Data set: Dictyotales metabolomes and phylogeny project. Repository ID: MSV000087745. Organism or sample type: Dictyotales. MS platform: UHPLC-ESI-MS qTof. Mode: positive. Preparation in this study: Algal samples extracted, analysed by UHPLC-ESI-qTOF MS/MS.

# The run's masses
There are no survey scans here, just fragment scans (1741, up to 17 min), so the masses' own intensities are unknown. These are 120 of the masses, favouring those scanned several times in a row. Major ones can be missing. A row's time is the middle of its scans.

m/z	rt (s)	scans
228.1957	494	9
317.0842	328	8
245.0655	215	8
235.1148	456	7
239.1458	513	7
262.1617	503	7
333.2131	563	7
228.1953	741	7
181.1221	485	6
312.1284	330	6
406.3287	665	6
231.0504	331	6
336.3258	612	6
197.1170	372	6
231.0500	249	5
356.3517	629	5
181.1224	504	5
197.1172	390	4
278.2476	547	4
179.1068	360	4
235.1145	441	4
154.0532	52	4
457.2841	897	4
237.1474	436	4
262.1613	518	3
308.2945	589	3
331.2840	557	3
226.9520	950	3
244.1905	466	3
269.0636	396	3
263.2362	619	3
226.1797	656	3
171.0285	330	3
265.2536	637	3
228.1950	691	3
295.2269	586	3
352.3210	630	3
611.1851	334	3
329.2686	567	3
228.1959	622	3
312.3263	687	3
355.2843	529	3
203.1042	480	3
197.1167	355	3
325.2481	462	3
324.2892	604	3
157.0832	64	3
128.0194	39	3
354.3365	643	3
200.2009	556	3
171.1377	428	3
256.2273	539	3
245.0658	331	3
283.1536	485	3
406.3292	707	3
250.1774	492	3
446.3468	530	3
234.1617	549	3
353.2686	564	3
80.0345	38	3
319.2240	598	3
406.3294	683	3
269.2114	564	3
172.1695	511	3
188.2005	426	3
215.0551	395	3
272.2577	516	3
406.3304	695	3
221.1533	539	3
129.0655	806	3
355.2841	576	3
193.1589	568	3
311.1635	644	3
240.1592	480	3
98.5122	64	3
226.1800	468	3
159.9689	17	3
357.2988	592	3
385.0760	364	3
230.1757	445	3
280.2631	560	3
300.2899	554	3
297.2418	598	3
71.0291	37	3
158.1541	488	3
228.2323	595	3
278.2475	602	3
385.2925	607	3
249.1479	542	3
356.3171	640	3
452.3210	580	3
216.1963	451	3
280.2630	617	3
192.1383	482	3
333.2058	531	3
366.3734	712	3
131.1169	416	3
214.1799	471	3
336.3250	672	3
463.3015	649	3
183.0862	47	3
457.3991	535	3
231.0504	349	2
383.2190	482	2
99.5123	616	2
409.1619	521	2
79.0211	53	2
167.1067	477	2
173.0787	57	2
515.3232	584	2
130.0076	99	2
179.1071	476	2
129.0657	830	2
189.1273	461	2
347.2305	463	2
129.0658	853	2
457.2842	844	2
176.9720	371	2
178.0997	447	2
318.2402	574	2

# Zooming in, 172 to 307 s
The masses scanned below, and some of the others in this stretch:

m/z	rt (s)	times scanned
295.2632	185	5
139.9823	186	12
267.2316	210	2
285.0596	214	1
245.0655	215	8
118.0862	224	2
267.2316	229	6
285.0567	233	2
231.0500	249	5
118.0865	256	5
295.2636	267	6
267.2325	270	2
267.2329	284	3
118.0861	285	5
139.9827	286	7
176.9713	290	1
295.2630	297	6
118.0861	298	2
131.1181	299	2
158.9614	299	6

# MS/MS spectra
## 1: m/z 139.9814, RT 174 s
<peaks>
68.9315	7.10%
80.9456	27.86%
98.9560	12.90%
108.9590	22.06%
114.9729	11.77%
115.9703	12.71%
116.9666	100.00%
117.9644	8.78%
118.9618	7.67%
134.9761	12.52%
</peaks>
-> Likely inorganic or metal-containing ion.

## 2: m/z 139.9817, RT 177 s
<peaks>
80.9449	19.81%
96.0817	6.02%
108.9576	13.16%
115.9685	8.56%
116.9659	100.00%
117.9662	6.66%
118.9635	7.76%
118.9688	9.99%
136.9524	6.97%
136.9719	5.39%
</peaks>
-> Likely inorganic or metal-containing ion.

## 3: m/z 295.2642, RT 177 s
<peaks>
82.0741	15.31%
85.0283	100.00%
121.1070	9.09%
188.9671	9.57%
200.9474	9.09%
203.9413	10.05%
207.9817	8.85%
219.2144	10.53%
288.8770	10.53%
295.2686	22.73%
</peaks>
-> Ion formula probably C19H35O2+. This scan alone may not settle the call.
Peak formulas, by exact mass: 85.0283: C4H5O2+

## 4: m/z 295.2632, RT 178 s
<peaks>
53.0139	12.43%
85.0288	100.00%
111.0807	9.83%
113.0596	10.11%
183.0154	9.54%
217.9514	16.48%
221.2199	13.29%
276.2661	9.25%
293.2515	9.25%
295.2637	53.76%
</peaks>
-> Ion formula probably C19H35O2+.
Chance of each structure for C19H34O2 [M+H]+: Sterculic acid, CCCCCCCCC1=C(CCCCCCCC(=O)O)C1, p=0.07; 6-methyl-2-tridecyl-2,3-dihydropyran-4-one, CCCCCCCCCCCCCC1CC(=O)C=C(C)O1, p=0.06; pentadecyl but-2-ynoate, CC#CC(=O)OCCCCCCCCCCCCCCC, p=0.03; none of these, p=0.84
Peak formulas, by exact mass: 295.2637: C19H35O2+ (precursor); 113.0596: C6H9O2+; 111.0807: C7H11O+; 85.0288: C4H5O2+

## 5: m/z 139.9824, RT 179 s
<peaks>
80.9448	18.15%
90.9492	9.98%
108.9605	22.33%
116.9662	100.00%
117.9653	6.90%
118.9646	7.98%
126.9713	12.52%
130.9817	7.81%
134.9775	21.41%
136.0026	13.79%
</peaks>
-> Likely inorganic or metal-containing ion.

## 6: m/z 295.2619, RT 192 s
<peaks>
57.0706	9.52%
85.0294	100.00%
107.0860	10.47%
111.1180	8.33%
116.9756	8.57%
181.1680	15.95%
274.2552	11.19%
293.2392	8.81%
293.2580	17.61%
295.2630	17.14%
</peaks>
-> Ion formula probably C19H35O2+.
Chance of each structure for C19H34O2 [M+H]+: Sterculic acid, CCCCCCCCC1=C(CCCCCCCC(=O)O)C1, p=0.07; 6-methyl-2-tridecyl-2,3-dihydropyran-4-one, CCCCCCCCCCCCCC1CC(=O)C=C(C)O1, p=0.04; none of these, p=0.89
Peak formulas, by exact mass: 107.0860: C8H11+; 85.0294: C4H5O2+; 57.0706: C4H9+

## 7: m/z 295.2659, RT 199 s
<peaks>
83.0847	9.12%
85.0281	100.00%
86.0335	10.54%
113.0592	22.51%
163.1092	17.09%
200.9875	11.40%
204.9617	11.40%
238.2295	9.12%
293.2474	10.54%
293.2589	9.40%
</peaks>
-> Small ions: 85.0281 C4H5O2+, 83.0847 C6H11+.

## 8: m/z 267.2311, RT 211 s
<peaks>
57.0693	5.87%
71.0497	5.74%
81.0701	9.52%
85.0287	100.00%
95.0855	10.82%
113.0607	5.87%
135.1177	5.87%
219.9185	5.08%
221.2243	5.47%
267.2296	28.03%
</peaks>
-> Ion formula probably C17H31O2+. This scan alone may not settle the call.
Chance of each structure for C17H30O2 [M+H]+: Hydroprene, CCOC(=O)C=C(C)C=CCC(C)CCCC(C)C, p=0.33; none of these, p=0.67
Peak formulas, by exact mass: 267.2296: C17H31O2+ (precursor); 135.1177: C10H15+; 113.0607: C6H9O2+; 95.0855: C7H11+; 85.0287: C4H5O2+; 81.0701: C6H9+; 71.0497: C4H7O+; 57.0693: C4H9+

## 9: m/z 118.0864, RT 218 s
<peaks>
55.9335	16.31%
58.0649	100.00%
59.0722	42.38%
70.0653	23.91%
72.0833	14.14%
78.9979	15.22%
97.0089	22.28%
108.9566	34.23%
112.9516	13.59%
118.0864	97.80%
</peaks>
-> Composition C5H12NO2+; not identified further.
Peak formulas, by exact mass: 118.0864: C5H12NO2+ (precursor); 70.0653: C4H8N+ (CH4O2 lost); 58.0649: C3H8N+ (C2H4O2 lost)

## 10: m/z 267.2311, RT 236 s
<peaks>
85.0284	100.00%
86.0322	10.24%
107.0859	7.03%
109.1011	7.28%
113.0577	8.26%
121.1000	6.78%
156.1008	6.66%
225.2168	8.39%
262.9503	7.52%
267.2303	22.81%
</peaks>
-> Ion C17H31O2+, likely [M+H]+ of C17H30O2; structure open. Likely class: Prenol lipids.
Chance of each structure for C17H30O2 [M+H]+: Hydroprene, CCOC(=O)C=C(C)C=CCC(C)CCCC(C)C, p=0.49; none of these, p=0.51
Peak formulas, by exact mass: 109.1011: C8H13+; 107.0859: C8H11+; 85.0284: C4H5O2+

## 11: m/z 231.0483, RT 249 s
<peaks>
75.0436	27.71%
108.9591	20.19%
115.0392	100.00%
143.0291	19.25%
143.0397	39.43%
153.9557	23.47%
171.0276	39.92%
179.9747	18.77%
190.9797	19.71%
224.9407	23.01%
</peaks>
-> Composition C9H11O7+; not identified further. This scan alone may not settle the call. Much of the strong signal is not assigned to this ion.

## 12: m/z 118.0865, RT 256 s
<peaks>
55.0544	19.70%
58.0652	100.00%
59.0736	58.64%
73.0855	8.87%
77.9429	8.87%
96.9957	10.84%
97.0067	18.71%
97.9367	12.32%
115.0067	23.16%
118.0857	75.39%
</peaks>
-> Composition C5H12NO2+; not identified further.
Peak formulas, by exact mass: 118.0857: C5H12NO2+ (precursor); 58.0652: C3H8N+ (C2H4O2 lost); 55.0544: C4H7+ (CH5NO2 lost)

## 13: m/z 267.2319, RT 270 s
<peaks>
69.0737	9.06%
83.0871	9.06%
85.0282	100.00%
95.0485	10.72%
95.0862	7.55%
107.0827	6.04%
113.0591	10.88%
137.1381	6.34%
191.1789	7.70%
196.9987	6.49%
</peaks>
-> Composition C17H31O2+; not identified further.
Chance of each structure for C17H30O2 [M+H]+: Hydroprene, CCOC(=O)C=C(C)C=CCC(C)CCCC(C)C, p=0.32; CC(=O)CC1C(C)(O)CCC2C(C)(C)CCCC21C, p=0.11; COC1CC2C(C)(CCC3C(C)(C)CCCC32C)O1, p=0.10; none of these, p=0.47
Peak formulas, by exact mass: 191.1789: C14H23+ (C3H8O2 lost); 113.0591: C6H9O2+; 95.0862: C7H11+; 95.0485: C6H7O+; 85.0282: C4H5O2+

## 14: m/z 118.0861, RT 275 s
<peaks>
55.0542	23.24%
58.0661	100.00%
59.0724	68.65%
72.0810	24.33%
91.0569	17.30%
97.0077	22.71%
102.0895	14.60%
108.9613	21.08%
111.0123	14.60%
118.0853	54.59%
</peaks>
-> Composition C5H12NO2+; not identified further. Likely class: Carboxylic acids and derivatives.
Peak formulas, by exact mass: 118.0853: C5H12NO2+ (precursor); 72.0810: C4H10N+ (CH2O2 lost); 58.0661: C3H8N+ (C2H4O2 lost); 55.0542: C4H7+ (CH5NO2 lost)

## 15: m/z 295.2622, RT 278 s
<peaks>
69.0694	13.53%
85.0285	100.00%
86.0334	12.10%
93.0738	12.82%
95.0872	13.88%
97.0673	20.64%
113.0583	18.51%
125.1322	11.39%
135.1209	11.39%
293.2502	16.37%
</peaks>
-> Ion formula probably C19H35O2+.

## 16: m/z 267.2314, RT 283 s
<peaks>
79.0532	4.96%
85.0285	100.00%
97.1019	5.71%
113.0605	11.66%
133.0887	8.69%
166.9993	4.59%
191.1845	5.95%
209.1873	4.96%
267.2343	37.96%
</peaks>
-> Composition C17H31O2+; not identified further. Likely class: Fatty Acyls.
Peak formulas, by exact mass: 267.2343: C17H31O2+ (precursor); 113.0605: C6H9O2+; 97.1019: C7H13+; 85.0285: C4H5O2+; 79.0532: C6H7+

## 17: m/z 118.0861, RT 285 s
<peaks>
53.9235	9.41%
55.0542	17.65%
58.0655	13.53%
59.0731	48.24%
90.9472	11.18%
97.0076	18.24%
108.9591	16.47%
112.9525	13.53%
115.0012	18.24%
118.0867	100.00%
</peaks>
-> Composition C5H12NO2+; not identified further.

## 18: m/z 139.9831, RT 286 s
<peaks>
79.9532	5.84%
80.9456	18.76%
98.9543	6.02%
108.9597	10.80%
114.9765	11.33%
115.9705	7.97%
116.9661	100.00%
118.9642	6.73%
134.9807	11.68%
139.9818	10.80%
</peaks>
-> Likely inorganic or metal-containing ion.

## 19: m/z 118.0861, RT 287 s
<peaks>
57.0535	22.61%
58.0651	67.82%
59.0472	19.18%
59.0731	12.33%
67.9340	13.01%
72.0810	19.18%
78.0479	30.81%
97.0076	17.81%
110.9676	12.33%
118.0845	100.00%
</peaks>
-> Composition C5H12NO2+; not identified further.

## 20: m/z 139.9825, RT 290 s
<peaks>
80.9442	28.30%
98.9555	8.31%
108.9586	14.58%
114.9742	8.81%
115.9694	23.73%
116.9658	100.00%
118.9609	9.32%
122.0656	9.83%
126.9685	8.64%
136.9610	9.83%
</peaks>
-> Likely inorganic or metal-containing ion.

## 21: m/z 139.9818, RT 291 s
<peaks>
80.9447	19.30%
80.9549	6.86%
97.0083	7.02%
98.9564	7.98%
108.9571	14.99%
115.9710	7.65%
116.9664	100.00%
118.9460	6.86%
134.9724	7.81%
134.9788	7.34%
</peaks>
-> Likely inorganic or metal-containing ion.

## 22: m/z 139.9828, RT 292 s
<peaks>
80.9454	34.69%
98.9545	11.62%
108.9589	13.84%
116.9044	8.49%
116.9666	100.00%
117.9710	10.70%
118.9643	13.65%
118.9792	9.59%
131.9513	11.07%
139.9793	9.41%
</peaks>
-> Likely inorganic or metal-containing ion.

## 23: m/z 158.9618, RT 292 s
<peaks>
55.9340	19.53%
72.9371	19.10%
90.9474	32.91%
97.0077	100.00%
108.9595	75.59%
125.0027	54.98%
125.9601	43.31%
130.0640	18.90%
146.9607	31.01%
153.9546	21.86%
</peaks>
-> Likely salt cluster ion.

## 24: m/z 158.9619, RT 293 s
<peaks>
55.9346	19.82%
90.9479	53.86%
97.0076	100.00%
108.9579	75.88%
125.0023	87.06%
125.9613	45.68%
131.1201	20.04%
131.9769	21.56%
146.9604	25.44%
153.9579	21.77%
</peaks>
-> Likely salt cluster ion.

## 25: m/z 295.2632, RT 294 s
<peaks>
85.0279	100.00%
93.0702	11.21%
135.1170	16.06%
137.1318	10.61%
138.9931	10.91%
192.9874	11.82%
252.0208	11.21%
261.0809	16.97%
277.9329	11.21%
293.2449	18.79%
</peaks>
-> Ion formula probably C19H35O2+.
Peak formulas, by exact mass: 137.1318: C10H17+; 135.1170: C10H15+; 93.0702: C7H9+; 85.0279: C4H5O2+

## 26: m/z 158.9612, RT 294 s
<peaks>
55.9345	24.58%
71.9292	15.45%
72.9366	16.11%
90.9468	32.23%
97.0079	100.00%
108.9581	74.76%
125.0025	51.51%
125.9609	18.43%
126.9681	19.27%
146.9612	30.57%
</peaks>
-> Likely inorganic or metal-containing ion.

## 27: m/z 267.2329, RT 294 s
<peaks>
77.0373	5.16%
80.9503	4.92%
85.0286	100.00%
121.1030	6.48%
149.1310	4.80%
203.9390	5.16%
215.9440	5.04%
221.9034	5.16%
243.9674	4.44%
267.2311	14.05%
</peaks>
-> Ion C17H31O2+, likely [M+H]+ of C17H30O2; structure open. This scan alone may not settle the call.
Chance of each structure for C17H30O2 [M+H]+: CCCCCCCCCCCC1CC(=O)C=C(C)O1 (in silico), p=0.13; none of these, p=0.87
Peak formulas, by exact mass: 267.2311: C17H31O2+ (precursor); 85.0286: C4H5O2+

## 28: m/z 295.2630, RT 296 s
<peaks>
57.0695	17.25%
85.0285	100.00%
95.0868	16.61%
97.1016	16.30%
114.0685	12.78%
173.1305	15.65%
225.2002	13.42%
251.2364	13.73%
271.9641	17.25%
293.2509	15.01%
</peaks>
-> Composition C19H35O2+; not identified further.
Chance of each structure for C19H34O2 [M+H]+: 6-methyl-2-tridecyl-2,3-dihydropyran-4-one, CCCCCCCCCCCCCC1CC(=O)C=C(C)O1, p=0.08; none of these, p=0.92
Peak formulas, by exact mass: 251.2364: C17H31O+ (C2H4O lost); 97.1016: C7H13+; 85.0285: C4H5O2+; 57.0695: C4H9+

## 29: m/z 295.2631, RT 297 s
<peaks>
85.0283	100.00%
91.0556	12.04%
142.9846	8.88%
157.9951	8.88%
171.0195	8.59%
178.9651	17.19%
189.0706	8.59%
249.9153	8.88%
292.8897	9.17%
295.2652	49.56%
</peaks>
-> Ion formula probably C19H35O2+.
Chance of each structure for C19H34O2 [M+H]+: [(8Z,11Z)-heptadeca-8,11-dienyl] acetate, CCCCCC=CCC=CCCCCCCCOC(C)=O, p=0.04; 6-methyl-2-tridecyl-2,3-dihydropyran-4-one, CCCCCCCCCCCCCC1CC(=O)C=C(C)O1, p=0.03; none of these, p=0.93
Peak formulas, by exact mass: 85.0283: C4H5O2+

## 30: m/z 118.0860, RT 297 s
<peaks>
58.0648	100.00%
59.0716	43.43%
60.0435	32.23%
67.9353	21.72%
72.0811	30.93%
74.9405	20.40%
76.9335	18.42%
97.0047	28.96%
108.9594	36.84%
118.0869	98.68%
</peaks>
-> Composition C5H12NO2+; not identified further.

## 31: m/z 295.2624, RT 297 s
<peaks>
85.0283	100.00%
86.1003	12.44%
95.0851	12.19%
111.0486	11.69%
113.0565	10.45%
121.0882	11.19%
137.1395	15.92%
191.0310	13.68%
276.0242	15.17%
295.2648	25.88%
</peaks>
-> Ion formula probably C19H35O2+.
Peak formulas, by exact mass: 95.0851: C7H11+; 85.0283: C4H5O2+

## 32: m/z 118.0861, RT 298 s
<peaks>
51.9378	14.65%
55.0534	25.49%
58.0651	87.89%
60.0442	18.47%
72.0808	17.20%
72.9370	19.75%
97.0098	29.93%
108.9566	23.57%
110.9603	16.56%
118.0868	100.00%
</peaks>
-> Composition C5H12NO2+; not identified further.

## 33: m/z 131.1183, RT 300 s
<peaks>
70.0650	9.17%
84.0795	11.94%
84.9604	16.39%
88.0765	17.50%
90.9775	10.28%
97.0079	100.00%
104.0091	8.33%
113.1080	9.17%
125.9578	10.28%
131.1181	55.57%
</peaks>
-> Ion formula probably C6H15N2O+. This scan alone may not settle the call. Much of the strong signal is not assigned to this ion.

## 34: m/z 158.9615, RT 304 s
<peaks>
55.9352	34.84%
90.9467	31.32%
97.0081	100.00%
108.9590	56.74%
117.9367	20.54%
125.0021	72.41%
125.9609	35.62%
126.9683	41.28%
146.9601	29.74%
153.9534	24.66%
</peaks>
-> Likely salt cluster ion.

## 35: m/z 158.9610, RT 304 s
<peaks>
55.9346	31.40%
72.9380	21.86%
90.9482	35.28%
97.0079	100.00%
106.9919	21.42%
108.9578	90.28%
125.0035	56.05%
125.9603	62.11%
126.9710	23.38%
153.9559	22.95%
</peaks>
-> Likely inorganic or metal-containing ion.

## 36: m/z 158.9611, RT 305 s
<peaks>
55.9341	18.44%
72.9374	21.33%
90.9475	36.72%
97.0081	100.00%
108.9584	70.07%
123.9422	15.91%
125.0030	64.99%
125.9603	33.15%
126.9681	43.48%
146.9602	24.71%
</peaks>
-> Likely inorganic or metal-containing ion.

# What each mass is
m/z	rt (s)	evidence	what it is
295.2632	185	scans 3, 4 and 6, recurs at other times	tentatively C19H35O2+ (perhaps background, or a peak's tail)
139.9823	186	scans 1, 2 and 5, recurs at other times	probably an inorganic or metal-containing ion (perhaps background, or a peak's tail)
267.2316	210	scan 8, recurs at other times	tentatively C17H31O2+ (perhaps background, or a peak's tail)
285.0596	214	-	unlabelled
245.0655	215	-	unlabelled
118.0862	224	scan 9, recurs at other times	C5H12NO2+ (perhaps background, or a peak's tail)
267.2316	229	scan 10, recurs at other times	probably C17H30O2 [M+H]+ (perhaps background, or a peak's tail)
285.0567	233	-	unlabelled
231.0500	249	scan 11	probably C9H11O7+ (the spectrum may be mixed)
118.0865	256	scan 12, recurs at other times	C5H12NO2+ (perhaps background, or a peak's tail)
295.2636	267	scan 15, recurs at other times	tentatively C19H35O2+ (perhaps background, or a peak's tail)
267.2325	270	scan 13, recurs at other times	C17H31O2+ (perhaps background, or a peak's tail)
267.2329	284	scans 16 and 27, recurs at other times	probably C17H30O2 [M+H]+ (perhaps background, or a peak's tail)
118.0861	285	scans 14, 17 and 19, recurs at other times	C5H12NO2+ (perhaps background, or a peak's tail)
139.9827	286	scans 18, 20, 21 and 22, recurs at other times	probably an inorganic or metal-containing ion (perhaps background, or a peak's tail)
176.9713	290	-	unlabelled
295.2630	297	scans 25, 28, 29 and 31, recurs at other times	tentatively C19H35O2+ (perhaps background, or a peak's tail)
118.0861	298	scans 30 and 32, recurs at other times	probably C5H12NO2+ (perhaps background, or a peak's tail)
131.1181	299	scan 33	tentatively C6H15N2O+ (the spectrum may be mixed)
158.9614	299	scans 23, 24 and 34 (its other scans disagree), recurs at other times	probably a salt cluster ion (perhaps background, or a peak's tail)